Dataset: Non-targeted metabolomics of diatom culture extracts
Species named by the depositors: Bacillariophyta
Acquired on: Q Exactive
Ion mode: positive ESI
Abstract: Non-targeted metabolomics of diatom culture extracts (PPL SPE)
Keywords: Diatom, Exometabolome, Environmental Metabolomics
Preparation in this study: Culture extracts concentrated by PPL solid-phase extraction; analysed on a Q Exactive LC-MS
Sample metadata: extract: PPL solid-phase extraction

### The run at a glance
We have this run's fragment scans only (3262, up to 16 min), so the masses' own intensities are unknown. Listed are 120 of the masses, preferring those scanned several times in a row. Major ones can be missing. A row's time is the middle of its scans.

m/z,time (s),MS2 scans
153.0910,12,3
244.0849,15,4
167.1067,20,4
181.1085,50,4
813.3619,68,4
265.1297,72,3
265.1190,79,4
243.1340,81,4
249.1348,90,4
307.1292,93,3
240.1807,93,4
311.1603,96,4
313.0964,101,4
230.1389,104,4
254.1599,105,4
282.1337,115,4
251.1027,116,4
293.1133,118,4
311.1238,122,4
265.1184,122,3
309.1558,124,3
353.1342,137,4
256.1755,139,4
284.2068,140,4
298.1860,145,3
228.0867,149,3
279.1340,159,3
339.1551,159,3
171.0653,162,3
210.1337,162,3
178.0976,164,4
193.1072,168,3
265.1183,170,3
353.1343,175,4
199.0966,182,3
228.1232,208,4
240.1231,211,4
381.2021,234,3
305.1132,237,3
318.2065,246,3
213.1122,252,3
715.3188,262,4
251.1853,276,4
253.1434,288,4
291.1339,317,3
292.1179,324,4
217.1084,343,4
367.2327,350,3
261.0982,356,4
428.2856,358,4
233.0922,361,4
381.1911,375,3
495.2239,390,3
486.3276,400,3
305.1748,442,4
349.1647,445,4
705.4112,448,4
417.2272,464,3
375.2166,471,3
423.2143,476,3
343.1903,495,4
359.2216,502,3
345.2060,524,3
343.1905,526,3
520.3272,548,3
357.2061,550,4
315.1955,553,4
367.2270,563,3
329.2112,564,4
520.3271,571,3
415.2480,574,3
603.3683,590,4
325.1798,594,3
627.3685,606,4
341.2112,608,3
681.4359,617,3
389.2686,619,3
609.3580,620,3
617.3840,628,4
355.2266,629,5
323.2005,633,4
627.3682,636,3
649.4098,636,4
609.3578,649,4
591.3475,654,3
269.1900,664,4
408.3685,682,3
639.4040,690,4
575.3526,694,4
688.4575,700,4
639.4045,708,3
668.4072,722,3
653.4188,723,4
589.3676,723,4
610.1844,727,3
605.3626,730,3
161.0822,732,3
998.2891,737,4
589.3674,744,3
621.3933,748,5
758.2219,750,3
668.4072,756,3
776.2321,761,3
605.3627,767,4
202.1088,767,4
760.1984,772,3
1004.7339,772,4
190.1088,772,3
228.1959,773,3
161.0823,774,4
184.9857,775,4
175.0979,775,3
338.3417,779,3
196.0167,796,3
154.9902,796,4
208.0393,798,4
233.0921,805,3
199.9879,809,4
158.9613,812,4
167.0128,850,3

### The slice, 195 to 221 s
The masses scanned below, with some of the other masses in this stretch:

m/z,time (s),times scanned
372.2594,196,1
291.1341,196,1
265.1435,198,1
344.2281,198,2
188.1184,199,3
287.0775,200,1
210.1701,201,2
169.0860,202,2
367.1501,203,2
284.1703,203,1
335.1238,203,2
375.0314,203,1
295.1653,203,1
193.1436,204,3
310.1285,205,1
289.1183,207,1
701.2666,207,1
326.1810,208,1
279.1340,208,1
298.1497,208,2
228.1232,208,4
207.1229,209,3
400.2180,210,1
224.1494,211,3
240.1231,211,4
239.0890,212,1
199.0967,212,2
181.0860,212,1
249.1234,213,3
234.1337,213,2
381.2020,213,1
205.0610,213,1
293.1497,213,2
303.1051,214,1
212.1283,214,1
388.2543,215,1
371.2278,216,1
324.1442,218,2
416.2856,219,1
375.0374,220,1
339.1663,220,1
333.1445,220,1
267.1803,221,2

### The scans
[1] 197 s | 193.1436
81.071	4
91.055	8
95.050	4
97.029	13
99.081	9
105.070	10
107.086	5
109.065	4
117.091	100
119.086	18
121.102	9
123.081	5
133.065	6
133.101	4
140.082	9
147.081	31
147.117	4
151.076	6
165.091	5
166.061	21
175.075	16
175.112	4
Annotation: Likely formula C9H20O4 ([M+H]+, ion C9H21O4+). Likely class: Organooxygen compounds.
Annotated peaks:
m/z 91.055 C7H7+
m/z 95.050 C6H7O+
m/z 99.081 C6H11O+
m/z 105.070 C8H9+
m/z 107.086 C8H11+
m/z 109.065 C7H9O+
m/z 117.091 C6H13O2+ (loss of C3H8O2)

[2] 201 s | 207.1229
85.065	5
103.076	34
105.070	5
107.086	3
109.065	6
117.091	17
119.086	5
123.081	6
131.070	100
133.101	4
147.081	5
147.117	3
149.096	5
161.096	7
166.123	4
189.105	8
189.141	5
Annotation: Tentative composition C9H19O5+.
Annotated peaks:
m/z 85.065 C5H9O+
m/z 103.076 C5H11O2+
m/z 105.070 C8H9+
m/z 109.065 C7H9O+
m/z 117.091 C6H13O2+ (loss of C3H6O3)
m/z 131.070 C6H11O3+ (loss of C3H8O2)
Structure candidates for C9H18O5 [M+H]+, most likely first:
2-(2-hydroxypropoxy)propyl 2-hydroxypropanoate, CC(O)COC(C)COC(=O)C(C)O (13%)
CC(O)COCC(C)OC(=O)C(C)O (in silico) (5%)
none of these (82%)

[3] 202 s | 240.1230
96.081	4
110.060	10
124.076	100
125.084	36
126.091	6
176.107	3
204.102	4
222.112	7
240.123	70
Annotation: Ion formula C12H18NO4+; adduct and structure open.
Annotated peaks:
m/z 96.081 C6H10N+
m/z 110.060 C6H8NO+
m/z 124.076 C7H10NO+
m/z 126.091 C7H12NO+
m/z 204.102 C12H14NO2+ (loss of 2 H2O)
m/z 222.112 C12H16NO3+ (loss of H2O)
m/z 240.123 C12H18NO4+ precursor

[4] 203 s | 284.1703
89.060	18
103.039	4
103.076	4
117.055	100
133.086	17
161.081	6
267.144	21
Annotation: [M+NH4]+ of C11H22O7; best candidate, uncertain: COC(=O)COCCOCCOCCOCCO.
Annotated peaks:
m/z 89.060 C4H9O2+
m/z 103.039 C4H7O3+
m/z 117.055 C5H9O3+
m/z 267.144 C11H23O7+ (loss of NH3)
Structure candidates for C11H22O7 [M+NH4]+, most likely first:
COC(=O)COCCOCCOCCOCCO (69%)
none of these (31%)

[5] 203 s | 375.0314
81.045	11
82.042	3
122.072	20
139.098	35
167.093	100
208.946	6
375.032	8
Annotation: Ranked ion formulas (unconfirmed): C9H13N4NaO9P+ 0.62; C16H12ClN4O3S+ 0.26. Top candidate: [M+Na]+ of C9H13N4O9P. Under C9H13N4NaO9P+: peaks explained: 208.946 C2H3NaO8P+, 167.093 C7H11N4O+, 139.098 C6H11N4+, 122.072 C6H8N3+, 81.045 C4H5N2+.

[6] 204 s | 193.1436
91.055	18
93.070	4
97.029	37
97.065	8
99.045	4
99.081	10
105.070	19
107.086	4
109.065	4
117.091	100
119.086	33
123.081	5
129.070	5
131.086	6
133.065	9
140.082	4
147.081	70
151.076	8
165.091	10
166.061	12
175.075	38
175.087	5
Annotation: Likely formula C9H20O4 ([M+H]+, ion C9H21O4+).

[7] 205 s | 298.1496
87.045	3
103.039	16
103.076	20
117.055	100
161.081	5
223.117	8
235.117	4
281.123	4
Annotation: [M+NH4]+ of C11H20O8; best candidate, uncertain: COC(=O)COCCOCCOCCOCC(=O)O. Likely class: Carboxylic acids and derivatives.
Annotated peaks:
m/z 103.039 C4H7O3+
m/z 103.076 C5H11O2+
m/z 117.055 C5H9O3+
m/z 161.081 C7H13O4+
m/z 223.117 C9H19O6+ (loss of C2H5NO2)
m/z 235.117 C10H19O6+ (loss of CH5NO2)
m/z 281.123 C11H21O8+ (loss of NH3)
Structure candidates for C11H20O8 [M+NH4]+, most likely first:
COC(=O)COCCOCCOCCOCC(=O)O (57%)
none of these (43%)

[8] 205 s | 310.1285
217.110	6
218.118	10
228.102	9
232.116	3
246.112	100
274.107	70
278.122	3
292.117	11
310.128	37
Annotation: Likely formula C15H19NO6 ([M+H]+, ion C15H20NO6+).
Annotated peaks:
m/z 218.118 C13H16NO2+ (loss of C2H4O4)
m/z 228.102 C14H14NO2+
m/z 246.112 C14H16NO3+ (loss of CH2O2 + H2O)
m/z 274.107 C15H16NO4+ (loss of 2 H2O)
m/z 292.117 C15H18NO5+ (loss of H2O)
m/z 310.128 C15H20NO6+ precursor

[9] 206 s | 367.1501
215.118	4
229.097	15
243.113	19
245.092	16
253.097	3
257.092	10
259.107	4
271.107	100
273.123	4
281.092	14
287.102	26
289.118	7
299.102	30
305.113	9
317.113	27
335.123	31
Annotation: Likely formula C17H22N2O7 ([M+H]+, ion C17H23N2O7+).
Annotated peaks:
m/z 229.097 C13H13N2O2+
m/z 243.113 C14H15N2O2+
m/z 245.092 C13H13N2O3+
m/z 257.092 C14H13N2O3+
m/z 271.107 C15H15N2O3+
m/z 273.123 C15H17N2O3+ (loss of C2H6O4)
m/z 281.092 C16H13N2O3+
m/z 287.102 C15H15N2O4+
m/z 289.118 C15H17N2O4+ (loss of C2H6O3)
m/z 299.102 C16H15N2O4+
m/z 305.113 C15H17N2O5+ (loss of C2H6O2)
m/z 317.113 C16H17N2O5+
m/z 335.123 C16H19N2O6+ (loss of CH4O)

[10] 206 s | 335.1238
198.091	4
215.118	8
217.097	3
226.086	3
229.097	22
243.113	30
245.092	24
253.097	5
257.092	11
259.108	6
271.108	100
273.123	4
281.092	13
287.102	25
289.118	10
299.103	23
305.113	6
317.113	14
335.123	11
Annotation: Ion formula C16H19N2O6+; adduct and structure open.
Annotated peaks:
m/z 215.118 C13H15N2O+
m/z 229.097 C13H13N2O2+
m/z 243.113 C14H15N2O2+ (loss of C2H4O4)
m/z 245.092 C13H13N2O3+ (loss of C3H6O3)
m/z 253.097 C15H13N2O2+
m/z 257.092 C14H13N2O3+ (loss of C2H6O3)
m/z 259.108 C14H15N2O3+ (loss of C2H4O3)
m/z 271.108 C15H15N2O3+ (loss of CH2O2 + H2O)
m/z 281.092 C16H13N2O3+ (loss of 3 H2O)
m/z 287.102 C15H15N2O4+ (loss of CH4O2)
m/z 289.118 C15H17N2O4+ (loss of CH2O2)
m/z 299.103 C16H15N2O4+ (loss of 2 H2O)
m/z 305.113 C15H17N2O5+ (loss of CH2O)
m/z 317.113 C16H17N2O5+ (loss of H2O)
m/z 335.123 C16H19N2O6+ precursor

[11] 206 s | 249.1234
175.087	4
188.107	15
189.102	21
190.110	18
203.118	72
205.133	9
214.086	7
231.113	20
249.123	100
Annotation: Ion formula C13H17N2O3+; adduct and structure open.
Annotated peaks:
m/z 175.087 C10H11N2O+ (loss of C3H6O2)
m/z 188.107 C12H14NO+ (loss of CH3NO2)
m/z 189.102 C11H13N2O+ (loss of C2H4O2)
m/z 190.110 C11H14N2O+•
m/z 203.118 C12H15N2O+ (loss of CH2O2)
m/z 205.133 C12H17N2O+ (loss of CO2)
m/z 214.086 C13H12NO2+ (loss of H2O + NH3)
m/z 231.113 C13H15N2O2+ (loss of H2O)
m/z 249.123 C13H17N2O3+ precursor

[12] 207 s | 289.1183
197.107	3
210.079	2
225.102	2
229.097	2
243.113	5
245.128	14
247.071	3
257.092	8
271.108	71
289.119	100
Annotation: Ion formula C15H17N2O4+; adduct and structure open.
Annotated peaks:
m/z 197.107 C13H13N2+ (loss of C2H4O4)
m/z 243.113 C14H15N2O2+ (loss of CH2O2)
m/z 245.128 C14H17N2O2+ (loss of CO2)
m/z 247.071 C12H11N2O4+ (loss of C3H6)
m/z 257.092 C14H13N2O3+ (loss of CH4O)
m/z 271.108 C15H15N2O3+ (loss of H2O)
m/z 289.119 C15H17N2O4+ precursor

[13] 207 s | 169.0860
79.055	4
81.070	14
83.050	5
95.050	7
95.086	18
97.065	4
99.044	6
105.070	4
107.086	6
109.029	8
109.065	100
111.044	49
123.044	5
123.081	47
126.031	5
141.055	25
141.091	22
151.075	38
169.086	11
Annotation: Ion formula C9H13O3+; adduct and structure open.
Annotated peaks:
m/z 79.055 C6H7+ (loss of C3H6O3)
m/z 81.070 C6H9+ (loss of C3H4O3)
m/z 83.050 C5H7O+ (loss of C4H6O2)
m/z 95.050 C6H7O+ (loss of C3H6O2)
m/z 95.086 C7H11+ (loss of C2H2O3)
m/z 97.065 C6H9O+ (loss of C3H4O2)
m/z 99.044 C5H7O2+ (loss of C4H6O)
m/z 105.070 C8H9+ (loss of CH2O2 + H2O)
m/z 107.086 C8H11+ (loss of CH2O3)
m/z 109.029 C6H5O2+ (loss of C3H8O)
m/z 109.065 C7H9O+ (loss of C2H4O2)
m/z 111.044 C6H7O2+ (loss of C3H6O)
m/z 123.044 C7H7O2+ (loss of C2H6O)
m/z 141.055 C7H9O3+ (loss of C2H4)
m/z 141.091 C8H13O2+ (loss of CO)
m/z 151.075 C9H11O2+ (loss of H2O)
m/z 169.086 C9H13O3+ precursor
Structure candidates for C9H12O3 [M+H]+, most likely first:
3-methyl-2-(3-oxobutyl)-2H-furan-5-one, CC(=O)CCC1OC(=O)C=C1C (12%)
Epoxyoxophorone, CC1(C)CC(=O)C2OC2(C)C1=O (4%)
2-(3-oxobutyl)cyclopentane-1,3-dione, CC(=O)CCC1C(=O)CCC1=O (3%)
CC(=O)CCC1=C(C)COC1=O (in silico) (3%)
none of these (78%)

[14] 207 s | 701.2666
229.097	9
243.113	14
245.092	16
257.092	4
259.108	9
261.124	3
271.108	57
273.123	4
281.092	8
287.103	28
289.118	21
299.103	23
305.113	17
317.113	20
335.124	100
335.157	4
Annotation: Ranked ion formulas (unconfirmed): C33H41N4O13+ 0.13.

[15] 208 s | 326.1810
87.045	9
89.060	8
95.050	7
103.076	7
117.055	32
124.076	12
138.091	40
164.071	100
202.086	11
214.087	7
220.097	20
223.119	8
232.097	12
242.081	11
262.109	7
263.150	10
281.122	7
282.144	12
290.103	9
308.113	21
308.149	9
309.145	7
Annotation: By mass alone: 124.076 C7H10NO+, 117.055 C5H9O3+, 103.076 C5H11O2+, 95.050 C6H7O+. Ranked ion formulas (unconfirmed): C13H28NO8+ 0.47.

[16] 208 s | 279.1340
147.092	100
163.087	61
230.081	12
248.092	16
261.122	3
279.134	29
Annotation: Likely formula C14H18N2O4 ([M+H]+, ion C14H19N2O4+). Likely class: Nucleoside and nucleotide analogues.
Annotated peaks:
m/z 147.092 C9H11N2+
m/z 163.087 C9H11N2O+
m/z 230.081 C13H12NO3+
m/z 248.092 C13H14NO4+ (loss of CH5N)
m/z 279.134 C14H19N2O4+ precursor
Structure candidates for C14H18N2O4 [M+H]+, most likely first:
alpha-ribazole, Cc1cc2ncn(C3OC(CO)C(O)C3O)c2cc1C (40%)
none of these (60%)

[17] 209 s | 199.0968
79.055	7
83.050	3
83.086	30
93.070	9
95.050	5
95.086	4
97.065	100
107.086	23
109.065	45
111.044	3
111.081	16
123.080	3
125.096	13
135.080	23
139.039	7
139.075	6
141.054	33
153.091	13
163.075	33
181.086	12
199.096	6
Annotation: Ion formula C10H15O4+; adduct and structure open.
Annotated peaks:
m/z 79.055 C6H7+
m/z 83.086 C6H11+
m/z 93.070 C7H9+
m/z 95.050 C6H7O+
m/z 97.065 C6H9O+
m/z 107.086 C8H11+ (loss of C2H4O4)
m/z 109.065 C7H9O+ (loss of C3H6O3)
m/z 111.081 C7H11O+ (loss of C3H4O3)
m/z 125.096 C8H13O+ (loss of C2H2O3)
m/z 139.039 C7H7O3+ (loss of C3H8O)
m/z 139.075 C8H11O2+ (loss of C2H4O2)
m/z 141.054 C7H9O3+ (loss of C3H6O)
m/z 153.091 C9H13O2+ (loss of CH2O2)
m/z 163.075 C10H11O2+ (loss of 2 H2O)
m/z 181.086 C10H13O3+ (loss of H2O)
m/z 199.096 C10H15O4+ precursor

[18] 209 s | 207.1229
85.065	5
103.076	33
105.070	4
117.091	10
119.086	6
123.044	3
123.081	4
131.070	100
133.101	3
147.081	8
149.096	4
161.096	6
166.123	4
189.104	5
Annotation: Tentative composition C9H19O5+.
Annotated peaks:
m/z 85.065 C5H9O+
m/z 103.076 C5H11O2+
m/z 117.091 C6H13O2+ (loss of C3H6O3)
m/z 131.070 C6H11O3+ (loss of C3H8O2)
Structure candidates for C9H18O5 [M+H]+, most likely first:
2-(2-hydroxypropoxy)propyl 2-hydroxypropanoate, CC(O)COC(C)COC(=O)C(C)O (13%)
CC(O)COCC(C)OC(=O)C(C)O (in silico) (5%)
none of these (82%)

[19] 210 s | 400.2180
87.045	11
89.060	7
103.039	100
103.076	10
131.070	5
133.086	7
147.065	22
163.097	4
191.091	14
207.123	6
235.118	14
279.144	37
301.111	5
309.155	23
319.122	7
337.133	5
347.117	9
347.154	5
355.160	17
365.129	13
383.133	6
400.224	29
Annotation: Likely formula C16H30O10 ([M+NH4]+, ion C16H34NO10+).
Annotated peaks:
m/z 87.045 C4H7O2+
m/z 89.060 C4H9O2+
m/z 103.039 C4H7O3+
m/z 103.076 C5H11O2+
m/z 131.070 C6H11O3+
m/z 147.065 C6H11O4+
m/z 163.097 C7H15O4+
m/z 191.091 C8H15O5+
m/z 207.123 C9H19O5+
m/z 235.118 C10H19O6+
m/z 279.144 C12H23O7+
m/z 309.155 C13H25O8+ (loss of C3H9NO2)
m/z 355.160 C14H27O10+ (loss of C2H7N)
Structure candidates for C16H30O10 [M+NH4]+, most likely first:
CCOC(=O)COCCOCCOCCOCCOCCOCC(=O)O (in silico) (14%)
COC(=O)CCOCCOCCOCCOCCOCCOCC(=O)O (5%)
none of these (81%)

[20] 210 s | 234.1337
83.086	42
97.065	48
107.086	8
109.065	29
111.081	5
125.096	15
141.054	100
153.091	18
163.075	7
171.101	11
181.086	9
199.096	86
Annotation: Likely formula C10H16O5 ([M+NH4]+, ion C10H20NO5+).
Annotated peaks:
m/z 83.086 C6H11+
m/z 97.065 C6H9O+
m/z 107.086 C8H11+
m/z 109.065 C7H9O+
m/z 111.081 C7H11O+
m/z 125.096 C8H13O+
m/z 141.054 C7H9O3+
m/z 153.091 C9H13O2+
m/z 163.075 C10H11O2+
m/z 171.101 C9H15O3+ (loss of CH5NO2)
m/z 181.086 C10H13O3+ (loss of 2 H2O + NH3)
m/z 199.096 C10H15O4+ (loss of H2O + NH3)

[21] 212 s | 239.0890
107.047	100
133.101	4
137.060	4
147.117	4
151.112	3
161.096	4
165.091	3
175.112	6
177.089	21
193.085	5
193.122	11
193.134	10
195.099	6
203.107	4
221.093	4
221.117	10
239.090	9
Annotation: Elutes with scan 20, and together they fit one molecule, C10H16O5, as [M+NH4]+ there and [M+Na]+ here. The ion is then C10H16NaO5+.
Annotated peaks:
m/z 107.047 C5H8NaO+
m/z 137.060 C8H9O2+
m/z 177.089 C9H14NaO2+ (loss of CH2O3)
m/z 195.099 C9H16NaO3+ (loss of CO2)
m/z 239.090 C10H16NaO5+ precursor

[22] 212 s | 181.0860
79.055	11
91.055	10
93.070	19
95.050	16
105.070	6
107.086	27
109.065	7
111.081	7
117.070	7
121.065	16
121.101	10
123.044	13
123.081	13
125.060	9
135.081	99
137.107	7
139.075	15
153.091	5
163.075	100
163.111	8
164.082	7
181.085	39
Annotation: Elutes with scan 20, and the two masses fit one molecule, C10H16O5, as [M+NH4]+ there and [M+H-2H2O]+ here. So this ion is probably C10H13O3+.
Annotated peaks:
m/z 79.055 C6H7+
m/z 91.055 C7H7+ (loss of C3H6O3)
m/z 93.070 C7H9+ (loss of C3H4O3)
m/z 95.050 C6H7O+ (loss of C4H6O2)
m/z 105.070 C8H9+ (loss of C2H4O3)
m/z 107.086 C8H11+ (loss of C2H2O3)
m/z 109.065 C7H9O+ (loss of C3H4O2)
m/z 111.081 C7H11O+ (loss of C3H2O2)
m/z 117.070 C9H9+ (loss of CH2O2 + H2O)
m/z 121.065 C8H9O+ (loss of C2H4O2)
m/z 123.044 C7H7O2+ (loss of C3H6O)
m/z 125.060 C7H9O2+ (loss of C3H4O)
m/z 139.075 C8H11O2+ (loss of C2H2O)
m/z 153.091 C9H13O2+ (loss of CO)
m/z 163.075 C10H11O2+ (loss of H2O)
m/z 181.085 C10H13O3+ precursor

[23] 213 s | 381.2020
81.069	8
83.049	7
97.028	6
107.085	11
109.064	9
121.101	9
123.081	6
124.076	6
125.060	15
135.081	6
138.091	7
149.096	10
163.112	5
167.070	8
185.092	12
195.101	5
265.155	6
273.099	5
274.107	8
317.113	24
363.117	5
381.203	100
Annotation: By mass alone: 163.112 C11H15O+, 138.091 C8H12NO+, 125.060 C7H9O2+, 124.076 C7H10NO+.

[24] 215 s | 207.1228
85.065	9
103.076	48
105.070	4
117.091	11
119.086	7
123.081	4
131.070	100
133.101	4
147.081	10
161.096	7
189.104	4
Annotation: Tentative composition C9H19O5+.
Annotated peaks:
m/z 85.065 C5H9O+
m/z 103.076 C5H11O2+
m/z 105.070 C8H9+
m/z 117.091 C6H13O2+ (loss of C3H6O3)
m/z 131.070 C6H11O3+ (loss of C3H8O2)
Structure candidates for C9H18O5 [M+H]+, most likely first:
2-(2-hydroxypropoxy)propyl 2-hydroxypropanoate, CC(O)COC(C)COC(=O)C(C)O (13%)
CC(O)COCC(C)OC(=O)C(C)O (in silico) (5%)
none of these (82%)

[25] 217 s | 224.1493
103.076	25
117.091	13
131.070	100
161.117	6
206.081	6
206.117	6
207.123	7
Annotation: Ion formula C9H22NO5+; adduct and structure open.
Annotated peaks:
m/z 103.076 C5H11O2+
m/z 117.091 C6H13O2+
m/z 131.070 C6H11O3+
m/z 161.117 C8H17O3+ (loss of CH5NO2)
m/z 207.123 C9H19O5+ (loss of NH3)

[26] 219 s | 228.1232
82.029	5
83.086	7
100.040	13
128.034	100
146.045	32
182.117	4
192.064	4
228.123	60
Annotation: Ion formula C11H18NO4+; adduct and structure open.
Annotated peaks:
m/z 82.029 C4H4NO+
m/z 83.086 C6H11+
m/z 100.040 C4H6NO2+
m/z 128.034 C5H6NO3+
m/z 146.045 C5H8NO4+ (loss of C6H10)
m/z 182.117 C10H16NO2+ (loss of CH2O2)
m/z 228.123 C11H18NO4+ precursor

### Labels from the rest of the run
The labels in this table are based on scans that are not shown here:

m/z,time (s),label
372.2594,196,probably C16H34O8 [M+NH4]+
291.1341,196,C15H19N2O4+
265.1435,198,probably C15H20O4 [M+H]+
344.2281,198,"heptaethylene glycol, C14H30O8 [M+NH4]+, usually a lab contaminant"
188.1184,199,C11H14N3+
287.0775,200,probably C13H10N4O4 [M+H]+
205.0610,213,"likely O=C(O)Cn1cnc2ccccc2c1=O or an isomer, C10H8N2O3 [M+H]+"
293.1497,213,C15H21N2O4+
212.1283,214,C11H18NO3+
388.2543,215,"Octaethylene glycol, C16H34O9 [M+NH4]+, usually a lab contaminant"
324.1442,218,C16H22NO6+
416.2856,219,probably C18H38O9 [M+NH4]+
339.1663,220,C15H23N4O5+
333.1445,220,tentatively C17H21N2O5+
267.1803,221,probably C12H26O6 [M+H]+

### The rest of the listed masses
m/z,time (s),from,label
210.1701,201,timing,probably [M+NH4]+ of the molecule that gives 193.1436 (C9H20O4)
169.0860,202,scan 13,C9H13O3+
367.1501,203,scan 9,probably C17H22N2O7 [M+H]+
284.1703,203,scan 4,"tentatively COC(=O)COCCOCCOCCOCCO, C11H22O7 [M+NH4]+, usually a lab contaminant"
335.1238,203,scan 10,C16H19N2O6+
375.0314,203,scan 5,not assigned
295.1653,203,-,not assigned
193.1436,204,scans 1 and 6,probably C9H20O4 [M+H]+
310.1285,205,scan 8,probably C15H19NO6 [M+H]+
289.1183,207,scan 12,C15H17N2O4+
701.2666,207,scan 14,not assigned
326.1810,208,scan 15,not assigned
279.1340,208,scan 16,probably C14H18N2O4 [M+H]+
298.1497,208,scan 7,"tentatively COC(=O)COCCOCCOCCOCC(=O)O, C11H20O8 [M+NH4]+, usually a lab contaminant"
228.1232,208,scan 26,C11H18NO4+
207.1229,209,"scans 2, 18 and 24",tentatively C9H19O5+
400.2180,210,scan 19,probably C16H30O10 [M+NH4]+
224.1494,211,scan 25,C9H22NO5+
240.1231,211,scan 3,C12H18NO4+
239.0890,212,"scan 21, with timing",probably [M+Na]+ of the molecule that gives 234.1337 (C10H16O5)
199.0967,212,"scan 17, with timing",probably [M+H-H2O]+ of the molecule that gives 234.1337 (C10H16O5)
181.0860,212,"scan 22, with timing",probably [M+H-2H2O]+ of the molecule that gives 234.1337 (C10H16O5)
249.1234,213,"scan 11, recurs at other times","C13H17N2O3+ (perhaps background, or a peak's tail)"
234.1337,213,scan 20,probably C10H16O5 [M+NH4]+
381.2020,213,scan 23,not assigned
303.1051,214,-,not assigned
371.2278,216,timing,"probably [M+H]+ of the molecule that gives 388.2543 (Octaethylene glycol), usually a lab contaminant"
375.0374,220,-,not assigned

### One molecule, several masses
- At 204 s, 2 masses probably come from one molecule, C9H20O4: 193.1436 [M+H]+ and 210.1701 [M+NH4]+.
- At 213 s, 4 masses probably come from one molecule, C10H16O5: 234.1337 [M+NH4]+, 239.0890 [M+Na]+, 199.0967 [M+H-H2O]+ and 181.0860 [M+H-2H2O]+.
- At 215 s, 2 masses probably come from one molecule, Octaethylene glycol (C16H34O9), usually a lab contaminant: 388.2543 [M+NH4]+ and 371.2278 [M+H]+.